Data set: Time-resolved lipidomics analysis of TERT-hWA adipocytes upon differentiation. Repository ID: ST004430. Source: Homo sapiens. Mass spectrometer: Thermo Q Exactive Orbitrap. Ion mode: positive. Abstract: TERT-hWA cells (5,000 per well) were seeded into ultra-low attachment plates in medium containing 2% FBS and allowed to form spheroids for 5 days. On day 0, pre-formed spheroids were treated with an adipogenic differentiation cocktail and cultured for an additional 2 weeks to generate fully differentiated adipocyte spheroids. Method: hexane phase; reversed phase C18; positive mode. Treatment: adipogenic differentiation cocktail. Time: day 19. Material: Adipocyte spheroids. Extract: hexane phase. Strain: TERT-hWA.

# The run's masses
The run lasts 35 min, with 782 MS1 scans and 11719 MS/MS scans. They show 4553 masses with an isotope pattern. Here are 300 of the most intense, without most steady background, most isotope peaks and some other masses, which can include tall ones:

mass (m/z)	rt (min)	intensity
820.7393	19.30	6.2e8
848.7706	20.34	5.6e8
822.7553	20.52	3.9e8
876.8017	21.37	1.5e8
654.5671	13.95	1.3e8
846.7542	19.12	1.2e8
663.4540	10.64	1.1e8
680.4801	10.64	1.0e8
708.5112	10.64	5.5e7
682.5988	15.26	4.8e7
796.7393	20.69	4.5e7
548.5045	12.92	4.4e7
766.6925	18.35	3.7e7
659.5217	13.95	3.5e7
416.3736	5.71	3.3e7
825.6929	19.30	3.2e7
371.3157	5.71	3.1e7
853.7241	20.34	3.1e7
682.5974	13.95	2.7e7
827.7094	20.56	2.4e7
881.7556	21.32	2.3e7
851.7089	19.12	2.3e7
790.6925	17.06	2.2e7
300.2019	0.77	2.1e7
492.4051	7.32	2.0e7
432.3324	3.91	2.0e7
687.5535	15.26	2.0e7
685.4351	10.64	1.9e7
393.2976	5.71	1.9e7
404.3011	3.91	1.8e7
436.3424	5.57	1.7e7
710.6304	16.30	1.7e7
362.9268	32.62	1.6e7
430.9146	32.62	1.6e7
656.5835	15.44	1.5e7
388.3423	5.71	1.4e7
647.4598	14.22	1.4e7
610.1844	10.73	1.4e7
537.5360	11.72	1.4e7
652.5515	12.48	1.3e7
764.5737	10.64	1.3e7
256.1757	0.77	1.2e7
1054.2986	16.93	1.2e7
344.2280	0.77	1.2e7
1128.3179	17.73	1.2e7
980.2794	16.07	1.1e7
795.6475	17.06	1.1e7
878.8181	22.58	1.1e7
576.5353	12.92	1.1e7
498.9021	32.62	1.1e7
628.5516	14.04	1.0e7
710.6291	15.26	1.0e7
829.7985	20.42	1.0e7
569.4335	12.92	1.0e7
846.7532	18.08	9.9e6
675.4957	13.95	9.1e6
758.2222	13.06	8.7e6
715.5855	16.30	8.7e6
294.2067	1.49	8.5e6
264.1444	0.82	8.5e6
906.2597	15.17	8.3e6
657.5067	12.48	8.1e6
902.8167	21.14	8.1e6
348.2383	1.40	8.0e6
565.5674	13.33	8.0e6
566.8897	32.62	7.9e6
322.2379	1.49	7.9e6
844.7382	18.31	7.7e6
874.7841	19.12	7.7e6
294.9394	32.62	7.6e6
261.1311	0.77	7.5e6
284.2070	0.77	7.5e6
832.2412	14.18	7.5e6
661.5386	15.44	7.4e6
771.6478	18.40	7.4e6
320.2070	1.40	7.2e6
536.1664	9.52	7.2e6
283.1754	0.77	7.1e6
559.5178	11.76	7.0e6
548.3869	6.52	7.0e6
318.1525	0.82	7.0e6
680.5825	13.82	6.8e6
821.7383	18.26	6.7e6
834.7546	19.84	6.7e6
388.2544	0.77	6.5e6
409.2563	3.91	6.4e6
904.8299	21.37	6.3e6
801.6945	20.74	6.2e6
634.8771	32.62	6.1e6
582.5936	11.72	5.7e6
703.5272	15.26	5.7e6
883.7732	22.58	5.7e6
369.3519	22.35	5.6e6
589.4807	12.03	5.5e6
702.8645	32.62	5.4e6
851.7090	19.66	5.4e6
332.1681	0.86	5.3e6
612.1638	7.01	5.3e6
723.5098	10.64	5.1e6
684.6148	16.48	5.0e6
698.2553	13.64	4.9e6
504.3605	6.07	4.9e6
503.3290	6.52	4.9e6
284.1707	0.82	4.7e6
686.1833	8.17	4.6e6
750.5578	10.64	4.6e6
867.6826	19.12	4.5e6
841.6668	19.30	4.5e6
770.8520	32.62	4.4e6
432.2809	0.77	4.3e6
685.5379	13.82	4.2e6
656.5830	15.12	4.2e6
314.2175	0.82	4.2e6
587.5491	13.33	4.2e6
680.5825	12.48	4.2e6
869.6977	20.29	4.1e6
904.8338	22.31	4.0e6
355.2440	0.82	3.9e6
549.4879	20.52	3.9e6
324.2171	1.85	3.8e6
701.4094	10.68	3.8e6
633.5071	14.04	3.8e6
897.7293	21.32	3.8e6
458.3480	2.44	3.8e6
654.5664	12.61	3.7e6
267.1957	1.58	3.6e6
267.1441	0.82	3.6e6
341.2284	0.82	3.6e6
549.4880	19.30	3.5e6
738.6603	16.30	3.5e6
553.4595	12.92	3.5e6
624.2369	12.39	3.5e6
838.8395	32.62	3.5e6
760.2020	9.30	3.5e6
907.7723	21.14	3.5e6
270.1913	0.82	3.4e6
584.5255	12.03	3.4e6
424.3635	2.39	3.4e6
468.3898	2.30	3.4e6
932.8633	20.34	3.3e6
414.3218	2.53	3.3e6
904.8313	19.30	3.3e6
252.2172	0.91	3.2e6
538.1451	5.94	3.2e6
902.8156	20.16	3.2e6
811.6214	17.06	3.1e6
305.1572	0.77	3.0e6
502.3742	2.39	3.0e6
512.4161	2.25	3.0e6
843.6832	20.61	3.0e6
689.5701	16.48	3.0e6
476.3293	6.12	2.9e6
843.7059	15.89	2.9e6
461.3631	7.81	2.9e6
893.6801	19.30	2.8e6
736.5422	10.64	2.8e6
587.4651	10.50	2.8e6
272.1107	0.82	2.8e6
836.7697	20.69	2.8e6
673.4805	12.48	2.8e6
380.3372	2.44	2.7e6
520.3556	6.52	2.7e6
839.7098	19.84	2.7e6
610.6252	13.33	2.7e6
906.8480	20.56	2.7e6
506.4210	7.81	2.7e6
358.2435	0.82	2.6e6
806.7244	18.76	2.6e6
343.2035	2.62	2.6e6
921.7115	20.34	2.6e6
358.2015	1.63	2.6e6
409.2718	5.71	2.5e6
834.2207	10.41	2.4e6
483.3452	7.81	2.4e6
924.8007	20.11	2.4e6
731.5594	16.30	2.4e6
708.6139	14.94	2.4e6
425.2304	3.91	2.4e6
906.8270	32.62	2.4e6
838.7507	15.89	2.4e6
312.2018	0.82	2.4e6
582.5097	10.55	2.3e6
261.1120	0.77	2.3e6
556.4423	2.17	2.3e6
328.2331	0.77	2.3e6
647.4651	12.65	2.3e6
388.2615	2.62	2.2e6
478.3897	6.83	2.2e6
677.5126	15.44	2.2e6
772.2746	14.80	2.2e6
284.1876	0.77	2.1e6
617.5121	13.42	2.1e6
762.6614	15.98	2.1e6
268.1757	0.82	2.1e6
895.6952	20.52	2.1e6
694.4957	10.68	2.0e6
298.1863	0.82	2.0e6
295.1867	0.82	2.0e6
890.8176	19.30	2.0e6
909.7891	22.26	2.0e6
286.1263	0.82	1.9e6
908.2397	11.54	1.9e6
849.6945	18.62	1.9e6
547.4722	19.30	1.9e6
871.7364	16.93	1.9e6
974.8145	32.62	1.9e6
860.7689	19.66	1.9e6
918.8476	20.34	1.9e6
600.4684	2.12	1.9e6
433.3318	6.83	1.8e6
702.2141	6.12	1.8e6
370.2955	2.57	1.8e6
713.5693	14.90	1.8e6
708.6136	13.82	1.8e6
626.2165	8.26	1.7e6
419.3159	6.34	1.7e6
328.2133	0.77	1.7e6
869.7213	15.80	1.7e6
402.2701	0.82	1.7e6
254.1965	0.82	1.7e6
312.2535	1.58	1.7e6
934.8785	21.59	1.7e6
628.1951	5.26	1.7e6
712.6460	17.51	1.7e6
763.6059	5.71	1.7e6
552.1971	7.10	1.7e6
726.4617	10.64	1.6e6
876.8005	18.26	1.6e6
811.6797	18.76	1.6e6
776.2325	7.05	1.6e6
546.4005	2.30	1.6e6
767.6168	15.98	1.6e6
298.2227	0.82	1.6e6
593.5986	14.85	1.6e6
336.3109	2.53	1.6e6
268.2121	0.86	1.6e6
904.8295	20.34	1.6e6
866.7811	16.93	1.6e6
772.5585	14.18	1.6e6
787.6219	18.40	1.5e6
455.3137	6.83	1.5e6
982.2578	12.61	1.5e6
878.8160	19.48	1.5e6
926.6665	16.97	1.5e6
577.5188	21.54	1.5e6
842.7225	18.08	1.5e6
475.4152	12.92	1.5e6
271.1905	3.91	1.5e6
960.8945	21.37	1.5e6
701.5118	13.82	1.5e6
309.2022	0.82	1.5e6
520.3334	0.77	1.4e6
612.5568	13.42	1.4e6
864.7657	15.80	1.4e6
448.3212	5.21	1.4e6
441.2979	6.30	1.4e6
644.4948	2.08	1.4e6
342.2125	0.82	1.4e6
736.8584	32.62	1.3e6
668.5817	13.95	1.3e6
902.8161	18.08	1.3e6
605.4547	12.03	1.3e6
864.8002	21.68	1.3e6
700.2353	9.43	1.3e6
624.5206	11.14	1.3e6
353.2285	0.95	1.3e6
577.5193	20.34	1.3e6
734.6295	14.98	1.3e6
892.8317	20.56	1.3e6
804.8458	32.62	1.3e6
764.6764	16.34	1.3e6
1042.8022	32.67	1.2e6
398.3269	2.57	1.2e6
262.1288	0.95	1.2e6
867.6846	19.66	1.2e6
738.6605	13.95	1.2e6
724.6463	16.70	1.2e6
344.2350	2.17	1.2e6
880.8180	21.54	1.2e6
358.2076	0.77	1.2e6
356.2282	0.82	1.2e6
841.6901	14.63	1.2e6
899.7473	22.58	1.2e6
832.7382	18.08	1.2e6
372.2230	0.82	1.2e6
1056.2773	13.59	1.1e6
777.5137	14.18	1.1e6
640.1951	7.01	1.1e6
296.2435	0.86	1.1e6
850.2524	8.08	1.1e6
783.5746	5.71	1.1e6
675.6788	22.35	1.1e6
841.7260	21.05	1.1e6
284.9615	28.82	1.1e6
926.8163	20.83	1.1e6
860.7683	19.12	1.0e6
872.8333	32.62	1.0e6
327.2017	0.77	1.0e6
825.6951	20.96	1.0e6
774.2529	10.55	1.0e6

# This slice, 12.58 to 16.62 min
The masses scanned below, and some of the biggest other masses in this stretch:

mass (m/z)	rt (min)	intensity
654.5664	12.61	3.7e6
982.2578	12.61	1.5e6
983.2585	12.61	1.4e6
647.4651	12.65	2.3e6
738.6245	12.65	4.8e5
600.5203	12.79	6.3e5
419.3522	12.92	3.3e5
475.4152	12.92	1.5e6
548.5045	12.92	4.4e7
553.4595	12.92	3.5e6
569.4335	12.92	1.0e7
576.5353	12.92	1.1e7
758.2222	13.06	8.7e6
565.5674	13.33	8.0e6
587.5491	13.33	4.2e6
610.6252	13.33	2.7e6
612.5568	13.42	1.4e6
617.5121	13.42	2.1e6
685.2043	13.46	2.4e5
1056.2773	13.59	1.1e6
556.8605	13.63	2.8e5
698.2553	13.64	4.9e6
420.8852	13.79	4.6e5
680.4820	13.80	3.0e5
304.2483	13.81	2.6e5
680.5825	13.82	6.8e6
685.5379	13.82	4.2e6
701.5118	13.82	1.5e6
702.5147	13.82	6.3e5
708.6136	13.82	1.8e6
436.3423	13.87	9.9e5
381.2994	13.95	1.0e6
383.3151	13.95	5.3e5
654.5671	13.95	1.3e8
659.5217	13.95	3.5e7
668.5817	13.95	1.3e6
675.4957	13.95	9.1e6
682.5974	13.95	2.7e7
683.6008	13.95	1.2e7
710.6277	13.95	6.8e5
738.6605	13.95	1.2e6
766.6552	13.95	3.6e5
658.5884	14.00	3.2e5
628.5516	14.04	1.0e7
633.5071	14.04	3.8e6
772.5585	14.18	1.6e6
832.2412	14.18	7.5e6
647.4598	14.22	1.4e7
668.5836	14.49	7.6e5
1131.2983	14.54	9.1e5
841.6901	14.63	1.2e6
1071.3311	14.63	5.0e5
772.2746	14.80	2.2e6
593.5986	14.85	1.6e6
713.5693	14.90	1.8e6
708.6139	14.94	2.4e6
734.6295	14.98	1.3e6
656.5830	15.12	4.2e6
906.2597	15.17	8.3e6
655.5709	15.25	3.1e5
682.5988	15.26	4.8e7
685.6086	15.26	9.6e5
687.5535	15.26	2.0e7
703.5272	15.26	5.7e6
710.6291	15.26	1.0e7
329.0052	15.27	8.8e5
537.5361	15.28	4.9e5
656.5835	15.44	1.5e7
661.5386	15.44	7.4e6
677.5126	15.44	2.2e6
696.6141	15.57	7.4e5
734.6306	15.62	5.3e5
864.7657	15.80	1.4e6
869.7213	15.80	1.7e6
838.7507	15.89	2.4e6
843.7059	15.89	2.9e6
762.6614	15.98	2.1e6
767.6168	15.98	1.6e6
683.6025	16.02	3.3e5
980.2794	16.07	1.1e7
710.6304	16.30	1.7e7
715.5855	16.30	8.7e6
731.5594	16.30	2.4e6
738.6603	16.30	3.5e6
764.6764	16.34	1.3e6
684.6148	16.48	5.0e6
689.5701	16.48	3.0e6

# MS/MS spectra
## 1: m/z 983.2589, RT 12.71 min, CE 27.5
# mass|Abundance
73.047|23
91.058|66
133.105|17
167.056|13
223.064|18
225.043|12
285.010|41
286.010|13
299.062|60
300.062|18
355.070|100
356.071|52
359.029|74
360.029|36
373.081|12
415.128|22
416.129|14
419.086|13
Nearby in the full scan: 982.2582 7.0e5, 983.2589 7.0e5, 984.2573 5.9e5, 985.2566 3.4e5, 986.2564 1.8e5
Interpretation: Reads as siloxane background ion.

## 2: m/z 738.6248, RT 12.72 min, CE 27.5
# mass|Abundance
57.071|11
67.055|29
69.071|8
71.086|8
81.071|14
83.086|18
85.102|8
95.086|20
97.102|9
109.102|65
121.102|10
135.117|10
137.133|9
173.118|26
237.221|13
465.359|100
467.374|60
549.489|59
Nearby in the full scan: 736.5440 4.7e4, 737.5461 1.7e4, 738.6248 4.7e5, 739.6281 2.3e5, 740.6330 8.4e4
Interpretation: Composition C44H84NO7+; not identified further. Likely class: Glycerolipids.
Fragment ions:
  549.489: C35H65O4+
  467.374: C28H51O5+
  465.359: C28H49O5+
  237.221: C16H29O+
  173.118: C9H17O3+
  137.133: C10H17+
  135.117: C10H15+
  121.102: C9H13+
  109.102: C8H13+
  97.102: C7H13+
  95.086: C7H11+
  85.102: C6H13+
  83.086: C6H11+
  81.071: C6H9+
  71.086: C5H11+
  69.071: C5H9+
  67.055: C5H7+
  57.071: C4H9+

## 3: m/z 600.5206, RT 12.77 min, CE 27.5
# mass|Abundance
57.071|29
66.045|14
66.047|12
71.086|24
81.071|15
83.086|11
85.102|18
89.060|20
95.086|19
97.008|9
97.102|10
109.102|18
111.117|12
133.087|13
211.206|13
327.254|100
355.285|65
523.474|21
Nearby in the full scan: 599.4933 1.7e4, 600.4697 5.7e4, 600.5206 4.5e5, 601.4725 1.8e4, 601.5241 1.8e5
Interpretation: C35H70NO6+; most likely C35H66O6 as [M+NH4]+. No structure assigned.
Fragment ions:
  523.474: C33H63O4+
  355.285: C21H39O4+
  327.254: C19H35O4+
  211.206: C14H27O+
  111.117: C8H15+
  109.102: C8H13+
  97.102: C7H13+
  95.086: C7H11+
  85.102: C6H13+
  83.086: C6H11+
  81.071: C6H9+
  71.086: C5H11+
  57.071: C4H9+

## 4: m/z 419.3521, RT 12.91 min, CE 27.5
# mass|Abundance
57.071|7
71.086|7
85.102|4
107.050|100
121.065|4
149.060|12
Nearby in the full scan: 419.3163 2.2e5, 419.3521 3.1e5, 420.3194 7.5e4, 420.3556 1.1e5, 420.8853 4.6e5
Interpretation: Composition C27H47O3+; not identified further. Likely class: Fatty Acyls.
Fragment ions:
  149.060: C9H9O2+
  107.050: C7H7O+
  85.102: C6H13+
  71.086: C5H11+
  57.071: C4H9+

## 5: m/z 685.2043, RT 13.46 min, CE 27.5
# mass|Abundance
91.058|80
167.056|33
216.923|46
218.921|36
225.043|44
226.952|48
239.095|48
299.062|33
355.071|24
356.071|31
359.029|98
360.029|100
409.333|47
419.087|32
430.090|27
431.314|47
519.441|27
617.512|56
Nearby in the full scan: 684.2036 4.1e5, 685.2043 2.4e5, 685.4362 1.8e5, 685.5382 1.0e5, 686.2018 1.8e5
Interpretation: Formula: undetermined. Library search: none. The spectrum may be mixed.

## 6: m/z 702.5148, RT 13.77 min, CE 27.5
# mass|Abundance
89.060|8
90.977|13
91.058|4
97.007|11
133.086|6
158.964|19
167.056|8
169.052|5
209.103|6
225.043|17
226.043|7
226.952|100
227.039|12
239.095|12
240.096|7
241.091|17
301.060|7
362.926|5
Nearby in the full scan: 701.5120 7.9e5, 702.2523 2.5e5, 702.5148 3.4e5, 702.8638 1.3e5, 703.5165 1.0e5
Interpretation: Low-mass fragments fit 133.086 C6H13O3+, 89.060 C4H9O2+. Formula: undetermined. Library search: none. The spectrum may be mixed.

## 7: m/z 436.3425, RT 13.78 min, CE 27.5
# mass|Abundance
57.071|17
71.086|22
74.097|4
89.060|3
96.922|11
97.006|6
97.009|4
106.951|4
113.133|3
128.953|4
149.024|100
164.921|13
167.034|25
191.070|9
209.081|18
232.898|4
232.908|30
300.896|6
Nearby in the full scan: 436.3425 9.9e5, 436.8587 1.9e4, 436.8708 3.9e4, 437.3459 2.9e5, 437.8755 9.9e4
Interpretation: Tentatively Diisononyl phthalate, CC(C)CCCCCCOC(=O)c1ccccc1C(=O)OCCCCCCC(C)C or a related isomer (C26H42O4, [M+NH4]+).
Fragment ions:
  209.081: C11H13O4+
  191.070: C11H11O3+
  167.034: C8H7O4+
  149.024: C8H5O3+
  71.086: C5H11+
  57.071: C4H9+
Candidates for C26H42O4 [M+NH4]+, with the chance of each:
  Diisononyl phthalate, CC(C)CCCCCCOC(=O)c1ccccc1C(=O)OCCCCCCC(C)C (0.27)
  3-O-pentadecyl 1-O-propyl benzene-1,3-dicarboxylate, CCCCCCCCCCCCCCCOC(=O)c1cccc(C(=O)OCCC)c1 (0.03)
  Dinonyl phthalate, CCCCCCCCCOC(=O)c1ccccc1C(=O)OCCCCCCCCC (0.03)
  Octyl decyl phthalate, CCCCCCCCCCOC(=O)c1ccccc1C(=O)OCCCCCCCC (0.03)
  not listed (0.64)

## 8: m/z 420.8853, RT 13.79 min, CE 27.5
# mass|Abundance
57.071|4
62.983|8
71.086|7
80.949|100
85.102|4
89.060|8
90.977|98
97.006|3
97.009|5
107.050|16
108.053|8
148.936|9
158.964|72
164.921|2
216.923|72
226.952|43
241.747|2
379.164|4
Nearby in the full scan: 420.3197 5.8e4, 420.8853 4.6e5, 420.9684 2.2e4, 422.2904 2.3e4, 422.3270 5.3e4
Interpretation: Reads as inorganic or metal-containing ion.

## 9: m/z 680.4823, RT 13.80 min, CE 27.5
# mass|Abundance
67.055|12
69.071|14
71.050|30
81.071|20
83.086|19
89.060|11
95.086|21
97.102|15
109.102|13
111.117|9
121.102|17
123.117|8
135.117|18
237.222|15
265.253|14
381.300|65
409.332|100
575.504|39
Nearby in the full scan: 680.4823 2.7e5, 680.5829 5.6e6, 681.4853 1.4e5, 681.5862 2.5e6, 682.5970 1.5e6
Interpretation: Composition C42H67NO4P+; not identified further. This ion alone may not settle the call. The spectrum may be mixed.

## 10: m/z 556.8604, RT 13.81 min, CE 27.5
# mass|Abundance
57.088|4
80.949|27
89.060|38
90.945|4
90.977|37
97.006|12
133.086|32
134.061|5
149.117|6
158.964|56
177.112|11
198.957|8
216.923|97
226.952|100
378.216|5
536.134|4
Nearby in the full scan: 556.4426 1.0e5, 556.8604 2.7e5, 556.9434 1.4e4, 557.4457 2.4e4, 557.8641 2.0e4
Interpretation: Reads as inorganic or metal-containing ion.

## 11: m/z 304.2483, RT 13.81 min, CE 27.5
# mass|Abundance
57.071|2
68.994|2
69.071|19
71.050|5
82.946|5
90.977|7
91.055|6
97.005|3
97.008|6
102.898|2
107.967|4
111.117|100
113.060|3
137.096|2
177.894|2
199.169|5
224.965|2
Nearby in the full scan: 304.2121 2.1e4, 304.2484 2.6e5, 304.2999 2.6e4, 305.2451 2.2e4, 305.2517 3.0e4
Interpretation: Likely 2,2,4-Trimethyl-1,3-pentadienol diisobutyrate, CC(C)C(=O)OCC(C)(C)C(OC(=O)C(C)C)C(C)C (C16H30O4, [M+NH4]+). Likely class: Carboxylic acids and derivatives.
Fragment ions:
  199.169: C12H23O2+
  111.117: C8H15+
  91.055: C7H7+
  71.050: C4H7O+
  69.071: C5H9+
Candidates for C16H30O4 [M+NH4]+, with the chance of each:
  2,2,4-Trimethyl-1,3-pentadienol diisobutyrate, CC(C)C(=O)OCC(C)(C)C(OC(=O)C(C)C)C(C)C (0.86)
  (3-butanoyloxy-2,2,4-trimethylpentyl) butanoate, CCCC(=O)OCC(C)(C)C(OC(=O)CCC)C(C)C (0.04)
  not listed (0.10)

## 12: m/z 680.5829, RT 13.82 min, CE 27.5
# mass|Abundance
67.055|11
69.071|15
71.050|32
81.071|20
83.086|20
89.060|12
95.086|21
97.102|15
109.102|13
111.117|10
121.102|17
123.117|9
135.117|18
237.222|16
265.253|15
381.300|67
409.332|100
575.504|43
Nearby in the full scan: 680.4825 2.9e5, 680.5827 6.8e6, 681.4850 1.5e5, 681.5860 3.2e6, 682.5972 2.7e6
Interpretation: Level 3: TG 38:2 | C41H74O6 | [M+NH4]+. Sum composition; the individual chains are not resolved.
Fragment ions:
  575.504: C37H67O4+
  409.332: C25H45O4+
  381.300: C23H41O4+
  265.253: C18H33O+
  237.222: C16H29O+
  135.117: C10H15+
  123.117: C9H15+
  121.102: C9H13+
  111.117: C8H15+
  109.102: C8H13+
  97.102: C7H13+
  95.086: C7H11+
  83.086: C6H11+
  81.071: C6H9+
  71.050: C4H7O+
  69.071: C5H9+
  67.055: C5H7+

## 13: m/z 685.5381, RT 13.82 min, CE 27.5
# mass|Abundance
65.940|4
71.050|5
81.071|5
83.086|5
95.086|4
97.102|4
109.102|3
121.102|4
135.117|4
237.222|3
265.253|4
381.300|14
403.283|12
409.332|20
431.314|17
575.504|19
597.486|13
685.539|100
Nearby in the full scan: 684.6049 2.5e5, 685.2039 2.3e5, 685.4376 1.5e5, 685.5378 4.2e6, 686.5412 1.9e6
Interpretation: Elutes with scan 12, and together they fit one molecule, C41H74O6, as [M+NH4]+ there and [M+Na]+ here. That would make the ion C41H74NaO6+.
Fragment ions:
  685.539: C41H74NaO6+ (precursor)
  597.486: C37H66NaO4+
  431.314: C25H44NaO4+
  403.283: C23H40NaO4+
  265.253: C18H33O+
  237.222: C16H29O+
  135.117: C10H15+
  121.102: C9H13+
  109.102: C8H13+
  97.102: C7H13+
  95.086: C7H11+
  83.086: C6H11+
  81.071: C6H9+
  71.050: C4H7O+

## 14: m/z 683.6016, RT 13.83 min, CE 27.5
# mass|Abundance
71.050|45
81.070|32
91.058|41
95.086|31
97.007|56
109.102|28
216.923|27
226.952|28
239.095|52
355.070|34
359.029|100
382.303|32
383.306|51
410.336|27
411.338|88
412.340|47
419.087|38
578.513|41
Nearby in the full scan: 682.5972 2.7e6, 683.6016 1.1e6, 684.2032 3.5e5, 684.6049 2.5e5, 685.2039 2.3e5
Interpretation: Reads as siloxane background ion. A better scan would help confirm this.

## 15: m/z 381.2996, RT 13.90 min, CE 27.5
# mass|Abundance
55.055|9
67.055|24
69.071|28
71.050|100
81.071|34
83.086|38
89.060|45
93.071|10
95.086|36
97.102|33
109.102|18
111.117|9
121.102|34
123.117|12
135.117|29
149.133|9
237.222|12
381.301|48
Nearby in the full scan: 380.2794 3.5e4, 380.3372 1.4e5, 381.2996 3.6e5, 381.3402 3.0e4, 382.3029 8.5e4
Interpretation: Composition C23H41O4+; not identified further. May be an in-source fragment.
Fragment ions:
  381.301: C23H41O4+ (precursor)
  237.222: C16H29O+
  149.133: C11H17+
  135.117: C10H15+
  123.117: C9H15+
  121.102: C9H13+
  111.117: C8H15+
  109.102: C8H13+
  97.102: C7H13+
  95.086: C7H11+
  93.071: C7H9+
  83.086: C6H11+
  81.071: C6H9+
  71.050: C4H7O+
  69.071: C5H9+
  67.055: C5H7+
  55.055: C4H7+

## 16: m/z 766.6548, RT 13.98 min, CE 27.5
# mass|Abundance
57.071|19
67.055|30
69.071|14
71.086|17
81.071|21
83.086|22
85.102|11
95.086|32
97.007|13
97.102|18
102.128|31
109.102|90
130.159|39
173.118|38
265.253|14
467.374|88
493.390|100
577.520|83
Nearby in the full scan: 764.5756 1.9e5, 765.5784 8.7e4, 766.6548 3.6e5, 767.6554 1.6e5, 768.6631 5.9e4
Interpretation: Composition C46H88NO7+; not identified further. Likely class: Glycerolipids.
Fragment ions:
  577.520: C37H69O4+
  493.390: C30H53O5+
  467.374: C28H51O5+
  265.253: C18H33O+
  173.118: C9H17O3+
  109.102: C8H13+
  97.102: C7H13+
  95.086: C7H11+
  85.102: C6H13+
  83.086: C6H11+
  81.071: C6H9+
  71.086: C5H11+
  69.071: C5H9+
  67.055: C5H7+
  57.071: C4H9+

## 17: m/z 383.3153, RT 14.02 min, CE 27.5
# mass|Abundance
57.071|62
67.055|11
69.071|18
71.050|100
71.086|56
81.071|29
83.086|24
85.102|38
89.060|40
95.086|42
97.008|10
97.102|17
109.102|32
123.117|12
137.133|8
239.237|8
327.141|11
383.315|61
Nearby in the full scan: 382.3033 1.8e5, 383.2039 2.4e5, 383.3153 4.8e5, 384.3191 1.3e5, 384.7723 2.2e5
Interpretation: Composition C23H43O4+; not identified further. May be an in-source fragment.
Fragment ions:
  383.315: C23H43O4+ (precursor)
  137.133: C10H17+
  123.117: C9H15+
  109.102: C8H13+
  97.102: C7H13+
  95.086: C7H11+
  85.102: C6H13+
  83.086: C6H11+
  81.071: C6H9+
  71.086: C5H11+
  71.050: C4H7O+
  69.071: C5H9+
  67.055: C5H7+
  57.071: C4H9+

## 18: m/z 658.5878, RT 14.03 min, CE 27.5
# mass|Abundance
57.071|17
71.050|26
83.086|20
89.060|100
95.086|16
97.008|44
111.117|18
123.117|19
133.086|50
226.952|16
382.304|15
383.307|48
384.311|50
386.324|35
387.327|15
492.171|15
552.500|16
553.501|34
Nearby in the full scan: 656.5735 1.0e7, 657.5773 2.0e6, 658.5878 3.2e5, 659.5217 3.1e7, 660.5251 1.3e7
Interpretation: Low-mass fragments fit 133.086 C6H13O3+, 111.117 C8H15+, 95.086 C7H11+, 89.060 C4H9O2+, 83.086 C6H11+, 71.050 C4H7O+. Formula: undetermined. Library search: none.

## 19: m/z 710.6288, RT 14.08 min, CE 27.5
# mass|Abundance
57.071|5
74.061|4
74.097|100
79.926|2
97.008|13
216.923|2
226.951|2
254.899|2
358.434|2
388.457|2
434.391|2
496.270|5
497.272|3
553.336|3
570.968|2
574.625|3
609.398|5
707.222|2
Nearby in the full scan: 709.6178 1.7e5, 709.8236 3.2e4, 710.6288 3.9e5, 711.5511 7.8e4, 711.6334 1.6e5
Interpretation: Low-mass fragments fit 74.097 C4H12N+. Ranked ion formulas (unconfirmed): C43H84NO6+ 0.15. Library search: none.

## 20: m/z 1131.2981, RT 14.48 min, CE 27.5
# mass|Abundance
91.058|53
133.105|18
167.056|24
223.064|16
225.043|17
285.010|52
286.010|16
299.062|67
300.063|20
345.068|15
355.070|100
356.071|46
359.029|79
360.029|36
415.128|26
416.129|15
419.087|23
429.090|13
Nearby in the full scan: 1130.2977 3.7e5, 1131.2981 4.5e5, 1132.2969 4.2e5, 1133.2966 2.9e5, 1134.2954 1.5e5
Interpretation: Reads as siloxane background ion.

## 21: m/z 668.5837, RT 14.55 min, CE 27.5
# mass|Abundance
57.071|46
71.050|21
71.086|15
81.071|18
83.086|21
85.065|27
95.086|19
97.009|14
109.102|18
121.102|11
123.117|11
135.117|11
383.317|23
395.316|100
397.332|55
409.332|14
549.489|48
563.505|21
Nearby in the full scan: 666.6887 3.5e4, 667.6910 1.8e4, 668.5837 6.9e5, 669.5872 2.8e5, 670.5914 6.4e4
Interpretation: Ion formula probably C40H78NO6+.
Fragment ions:
  563.505: C36H67O4+
  549.489: C35H65O4+
  409.332: C25H45O4+
  397.332: C24H45O4+
  395.316: C24H43O4+
  383.317: C23H43O4+
  135.117: C10H15+
  123.117: C9H15+
  121.102: C9H13+
  109.102: C8H13+
  95.086: C7H11+
  85.065: C5H9O+
  83.086: C6H11+
  81.071: C6H9+
  71.086: C5H11+
  71.050: C4H7O+
  57.071: C4H9+

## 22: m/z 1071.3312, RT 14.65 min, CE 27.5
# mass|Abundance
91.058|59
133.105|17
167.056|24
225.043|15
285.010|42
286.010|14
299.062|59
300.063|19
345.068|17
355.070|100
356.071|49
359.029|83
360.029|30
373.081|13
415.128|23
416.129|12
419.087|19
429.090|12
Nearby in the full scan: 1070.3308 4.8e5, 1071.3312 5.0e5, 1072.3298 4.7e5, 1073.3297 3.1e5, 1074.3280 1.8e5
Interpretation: Reads as siloxane background ion.

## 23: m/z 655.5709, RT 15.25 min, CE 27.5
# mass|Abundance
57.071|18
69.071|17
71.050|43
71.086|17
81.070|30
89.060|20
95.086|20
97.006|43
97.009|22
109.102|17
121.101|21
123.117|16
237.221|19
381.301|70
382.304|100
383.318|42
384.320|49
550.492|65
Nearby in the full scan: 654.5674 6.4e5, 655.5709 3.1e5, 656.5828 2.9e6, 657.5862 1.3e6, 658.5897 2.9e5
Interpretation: Composition C39H76NO6+; not identified further. Likely class: Glycerolipids. The selected precursor is its M+1 isotope peak.

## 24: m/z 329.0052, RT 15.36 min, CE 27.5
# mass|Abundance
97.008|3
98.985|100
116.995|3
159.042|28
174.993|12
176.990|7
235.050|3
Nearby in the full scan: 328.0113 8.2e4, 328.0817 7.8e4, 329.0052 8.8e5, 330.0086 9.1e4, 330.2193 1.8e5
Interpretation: Ion formula probably C9H19Cl3O4P+. The selected precursor is its M+2 isotope peak.

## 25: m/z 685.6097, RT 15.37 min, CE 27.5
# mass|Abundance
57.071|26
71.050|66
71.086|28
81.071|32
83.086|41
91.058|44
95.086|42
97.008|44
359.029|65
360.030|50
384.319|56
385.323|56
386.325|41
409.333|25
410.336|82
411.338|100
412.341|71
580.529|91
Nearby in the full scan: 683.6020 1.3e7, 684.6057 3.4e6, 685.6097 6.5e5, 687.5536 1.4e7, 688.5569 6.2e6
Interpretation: Low-mass fragments fit 95.086 C7H11+, 83.086 C6H11+, 81.071 C6H9+, 71.086 C5H11+, 71.050 C4H7O+. Formula: undetermined. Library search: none.

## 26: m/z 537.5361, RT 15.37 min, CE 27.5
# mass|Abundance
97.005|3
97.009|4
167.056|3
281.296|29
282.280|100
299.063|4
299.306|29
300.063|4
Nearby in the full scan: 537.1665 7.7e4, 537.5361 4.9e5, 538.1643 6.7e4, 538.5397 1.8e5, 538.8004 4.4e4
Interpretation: Likely N-[2-(hexadecanoylamino)ethyl]hexadecanamide, CCCCCCCCCCCCCCCC(=O)NCCNC(=O)CCCCCCCCCCCCCCC or a close isomer (C34H68N2O2, [M+H]+).
Fragment ions:
  299.306: C18H39N2O+
  282.280: C18H36NO+
  281.296: C18H37N2+

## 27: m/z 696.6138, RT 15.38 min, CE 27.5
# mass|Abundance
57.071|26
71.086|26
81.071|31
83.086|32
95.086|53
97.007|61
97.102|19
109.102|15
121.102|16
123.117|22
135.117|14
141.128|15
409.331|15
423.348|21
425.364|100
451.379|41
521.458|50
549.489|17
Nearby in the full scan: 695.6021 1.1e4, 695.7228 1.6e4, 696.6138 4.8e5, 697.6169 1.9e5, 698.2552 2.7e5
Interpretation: [M+NH4]+ of TG 39:1, C42H78O6 (rule-based lipid annotation). Only the total of carbons and double bonds is known.
Fragment ions:
  549.489: C35H65O4+
  521.458: C33H61O4+
  451.379: C28H51O4+
  425.364: C26H49O4+
  423.348: C26H47O4+
  141.128: C9H17O+
  135.117: C10H15+
  123.117: C9H15+
  121.102: C9H13+
  109.102: C8H13+
  97.102: C7H13+
  95.086: C7H11+
  83.086: C6H11+
  81.071: C6H9+
  71.086: C5H11+
  57.071: C4H9+

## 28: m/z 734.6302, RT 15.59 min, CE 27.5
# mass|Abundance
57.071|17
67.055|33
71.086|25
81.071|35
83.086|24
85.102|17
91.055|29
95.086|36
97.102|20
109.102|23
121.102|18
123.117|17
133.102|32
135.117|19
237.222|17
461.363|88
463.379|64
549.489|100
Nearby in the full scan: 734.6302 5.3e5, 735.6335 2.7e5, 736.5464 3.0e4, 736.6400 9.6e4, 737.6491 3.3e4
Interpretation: Level 3: TG 42:3 | C45H80O6 | [M+NH4]+. Sum composition; the individual chains are not resolved.
Fragment ions:
  549.489: C35H65O4+
  463.379: C29H51O4+
  461.363: C29H49O4+
  237.222: C16H29O+
  135.117: C10H15+
  133.102: C10H13+
  123.117: C9H15+
  121.102: C9H13+
  109.102: C8H13+
  97.102: C7H13+
  95.086: C7H11+
  91.055: C7H7+
  85.102: C6H13+
  83.086: C6H11+
  81.071: C6H9+
  71.086: C5H11+
  67.055: C5H7+
  57.071: C4H9+

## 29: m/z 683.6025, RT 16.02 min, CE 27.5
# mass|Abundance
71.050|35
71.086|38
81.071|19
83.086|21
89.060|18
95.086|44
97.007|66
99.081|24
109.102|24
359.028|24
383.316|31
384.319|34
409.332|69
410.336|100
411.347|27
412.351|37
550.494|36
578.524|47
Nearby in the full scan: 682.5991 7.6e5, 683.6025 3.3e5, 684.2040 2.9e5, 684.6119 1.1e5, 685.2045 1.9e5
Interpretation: Composition C41H80NO6+; not identified further. The selected precursor is its M+1 isotope peak.

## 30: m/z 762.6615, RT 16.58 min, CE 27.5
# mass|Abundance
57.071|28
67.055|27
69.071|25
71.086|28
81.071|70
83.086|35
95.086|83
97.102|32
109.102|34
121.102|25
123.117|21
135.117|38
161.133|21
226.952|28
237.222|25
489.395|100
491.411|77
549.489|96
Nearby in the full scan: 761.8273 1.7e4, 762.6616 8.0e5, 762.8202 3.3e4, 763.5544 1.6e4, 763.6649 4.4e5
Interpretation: [M+NH4]+ of TG 44:3, C47H84O6 (rule-based lipid annotation).
Fragment ions:
  549.489: C35H65O4+
  491.411: C31H55O4+
  489.395: C31H53O4+
  237.222: C16H29O+
  161.133: C12H17+
  135.117: C10H15+
  123.117: C9H15+
  121.102: C9H13+
  109.102: C8H13+
  97.102: C7H13+
  95.086: C7H11+
  83.086: C6H11+
  81.071: C6H9+
  71.086: C5H11+
  69.071: C5H9+
  67.055: C5H7+
  57.071: C4H9+

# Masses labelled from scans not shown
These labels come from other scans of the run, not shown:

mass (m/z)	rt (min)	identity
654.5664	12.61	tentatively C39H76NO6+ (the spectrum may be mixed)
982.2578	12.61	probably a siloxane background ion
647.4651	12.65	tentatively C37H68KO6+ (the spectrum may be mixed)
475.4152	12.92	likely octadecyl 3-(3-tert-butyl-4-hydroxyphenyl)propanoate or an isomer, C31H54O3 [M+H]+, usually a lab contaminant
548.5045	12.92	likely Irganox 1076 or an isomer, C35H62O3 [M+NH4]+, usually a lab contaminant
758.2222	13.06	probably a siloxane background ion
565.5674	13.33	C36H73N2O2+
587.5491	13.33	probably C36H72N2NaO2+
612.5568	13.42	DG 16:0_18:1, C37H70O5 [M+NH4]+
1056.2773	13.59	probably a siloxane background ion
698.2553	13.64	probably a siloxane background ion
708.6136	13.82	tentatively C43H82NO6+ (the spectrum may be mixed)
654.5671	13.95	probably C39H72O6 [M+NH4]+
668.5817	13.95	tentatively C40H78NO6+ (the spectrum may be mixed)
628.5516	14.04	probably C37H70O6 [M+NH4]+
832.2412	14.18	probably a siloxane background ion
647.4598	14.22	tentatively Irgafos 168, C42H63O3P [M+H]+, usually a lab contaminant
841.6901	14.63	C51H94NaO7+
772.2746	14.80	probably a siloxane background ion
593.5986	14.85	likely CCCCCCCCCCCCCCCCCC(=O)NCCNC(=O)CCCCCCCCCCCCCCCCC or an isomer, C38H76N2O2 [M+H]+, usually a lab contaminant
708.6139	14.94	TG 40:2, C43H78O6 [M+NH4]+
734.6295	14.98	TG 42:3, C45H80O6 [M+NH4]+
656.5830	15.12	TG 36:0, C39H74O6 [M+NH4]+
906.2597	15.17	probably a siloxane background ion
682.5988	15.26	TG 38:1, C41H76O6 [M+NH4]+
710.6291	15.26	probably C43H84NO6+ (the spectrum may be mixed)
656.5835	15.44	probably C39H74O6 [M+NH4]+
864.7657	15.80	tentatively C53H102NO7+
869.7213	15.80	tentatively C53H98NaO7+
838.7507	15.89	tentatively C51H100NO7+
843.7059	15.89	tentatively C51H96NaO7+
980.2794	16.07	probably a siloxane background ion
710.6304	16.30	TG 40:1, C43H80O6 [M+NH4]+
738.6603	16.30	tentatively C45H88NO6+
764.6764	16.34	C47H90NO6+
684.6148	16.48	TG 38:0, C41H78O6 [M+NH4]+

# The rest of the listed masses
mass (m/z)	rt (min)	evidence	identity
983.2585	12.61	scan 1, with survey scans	probably an isotope peak of 982.2578
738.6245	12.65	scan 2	C44H84NO7+
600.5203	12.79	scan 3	probably C35H66O6 [M+NH4]+
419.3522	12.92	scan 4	C27H47O3+
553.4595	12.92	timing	probably [M+Na]+ of the molecule that gives 548.5045 (likely Irganox 1076 or an isomer), usually a lab contaminant
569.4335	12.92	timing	probably [M+K]+ of the molecule that gives 548.5045 (likely Irganox 1076 or an isomer), usually a lab contaminant
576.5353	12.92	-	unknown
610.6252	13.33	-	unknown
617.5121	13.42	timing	probably [M+Na]+ of the molecule that gives 612.5568 (DG 16:0_18:1)
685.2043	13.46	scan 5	unknown
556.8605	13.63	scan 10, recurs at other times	probably an inorganic or metal-containing ion (perhaps background, or a peak's tail)
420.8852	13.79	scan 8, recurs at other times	probably an inorganic or metal-containing ion (perhaps background, or a peak's tail)
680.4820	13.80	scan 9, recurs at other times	probably C42H67NO4P+ (the spectrum may be mixed) (perhaps background, or a peak's tail)
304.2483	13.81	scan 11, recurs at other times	likely 2,2,4-Trimethyl-1,3-pentadienol diisobutyrate, C16H30O4 [M+NH4]+, usually a lab contaminant (perhaps background, or a peak's tail)
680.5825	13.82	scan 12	TG 38:2, C41H74O6 [M+NH4]+
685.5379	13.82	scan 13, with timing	probably [M+Na]+ of the molecule that gives 680.5825 (TG 38:2)
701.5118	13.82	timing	probably [M+K]+ of the molecule that gives 680.5825 (TG 38:2)
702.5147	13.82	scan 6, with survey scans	probably an isotope peak of 701.5118
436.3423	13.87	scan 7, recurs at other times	tentatively Diisononyl phthalate or an isomer, C26H42O4 [M+NH4]+, usually a lab contaminant (perhaps background, or a peak's tail)
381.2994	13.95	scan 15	C23H41O4+
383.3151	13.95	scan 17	C23H43O4+
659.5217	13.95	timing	probably [M+Na]+ of the molecule that gives 654.5671 (C39H72O6)
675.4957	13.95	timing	probably [M+K]+ of the molecule that gives 654.5671 (C39H72O6)
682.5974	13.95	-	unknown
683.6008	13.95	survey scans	probably an isotope peak of 682.5974
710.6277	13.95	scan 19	unknown
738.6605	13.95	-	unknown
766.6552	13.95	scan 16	C46H88NO7+
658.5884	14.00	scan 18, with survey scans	probably an isotope peak of 654.5671
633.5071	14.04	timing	probably [M+Na]+ of the molecule that gives 628.5516 (C37H70O6)
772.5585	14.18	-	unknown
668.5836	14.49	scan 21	tentatively C40H78NO6+
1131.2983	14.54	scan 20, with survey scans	probably an isotope peak of 1130.2976
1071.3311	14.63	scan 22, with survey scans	probably an isotope peak of 1070.3302
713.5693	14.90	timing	probably [M+Na]+ of the molecule that gives 708.6139 (TG 40:2)
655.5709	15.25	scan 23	perhaps an isotope peak of C39H76NO6+
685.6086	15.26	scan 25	unknown
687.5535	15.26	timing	probably [M+Na]+ of the molecule that gives 682.5988 (TG 38:1)
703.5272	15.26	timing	probably [M+K]+ of the molecule that gives 682.5988 (TG 38:1)
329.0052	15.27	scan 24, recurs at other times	perhaps an isotope peak of C9H19Cl3O4P+ (perhaps background, or a peak's tail)
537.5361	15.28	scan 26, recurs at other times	likely N-[2-(hexadecanoylamino)ethyl]hexadecanamide or an isomer, C34H68N2O2 [M+H]+, usually a lab contaminant (perhaps background, or a peak's tail)
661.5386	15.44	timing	probably [M+Na]+ of the molecule that gives 656.5835 (C39H74O6)
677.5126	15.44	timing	probably [M+K]+ of the molecule that gives 656.5835 (C39H74O6)
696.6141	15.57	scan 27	TG 39:1, C42H78O6 [M+NH4]+
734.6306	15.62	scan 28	TG 42:3, C45H80O6 [M+NH4]+
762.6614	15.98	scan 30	TG 44:3, C47H84O6 [M+NH4]+
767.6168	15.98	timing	probably [M+Na]+ of the molecule that gives 762.6614 (TG 44:3)
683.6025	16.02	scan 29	perhaps an isotope peak of C41H80NO6+
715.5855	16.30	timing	probably [M+Na]+ of the molecule that gives 710.6304 (TG 40:1)
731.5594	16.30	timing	probably [M+K]+ of the molecule that gives 710.6304 (TG 40:1)
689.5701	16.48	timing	probably [M+Na]+ of the molecule that gives 684.6148 (TG 38:0)

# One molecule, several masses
- At 12.92 min, 3 masses probably come from one molecule, likely Irganox 1076 or an isomer (C35H62O3), usually a lab contaminant: 548.5045 [M+NH4]+, 553.4595 [M+Na]+ and 569.4335 [M+K]+.
- At 13.42 min, 2 masses probably come from one molecule, DG 16:0_18:1 (C37H70O5): 612.5568 [M+NH4]+ and 617.5121 [M+Na]+.
- At 13.82 min, 3 masses probably come from one molecule, TG 38:2 (C41H74O6): 680.5825 [M+NH4]+, 685.5379 [M+Na]+ and 701.5118 [M+K]+.
- At 13.95 min, 3 masses probably come from one molecule, C39H72O6: 654.5671 [M+NH4]+, 659.5217 [M+Na]+ and 675.4957 [M+K]+.
- At 14.04 min, 2 masses probably come from one molecule, C37H70O6: 628.5516 [M+NH4]+ and 633.5071 [M+Na]+.
- At 14.94 min, 2 masses probably come from one molecule, TG 40:2 (C43H78O6): 708.6139 [M+NH4]+ and 713.5693 [M+Na]+.
- At 15.26 min, 3 masses probably come from one molecule, TG 38:1 (C41H76O6): 682.5988 [M+NH4]+, 687.5535 [M+Na]+ and 703.5272 [M+K]+.
- At 15.44 min, 3 masses probably come from one molecule, C39H74O6: 656.5835 [M+NH4]+, 661.5386 [M+Na]+ and 677.5126 [M+K]+.
- At 15.98 min, 2 masses probably come from one molecule, TG 44:3 (C47H84O6): 762.6614 [M+NH4]+ and 767.6168 [M+Na]+.
- At 16.30 min, 3 masses probably come from one molecule, TG 40:1 (C43H80O6): 710.6304 [M+NH4]+, 715.5855 [M+Na]+ and 731.5594 [M+K]+.
- At 16.48 min, 2 masses probably come from one molecule, TG 38:0 (C41H78O6): 684.6148 [M+NH4]+ and 689.5701 [M+Na]+.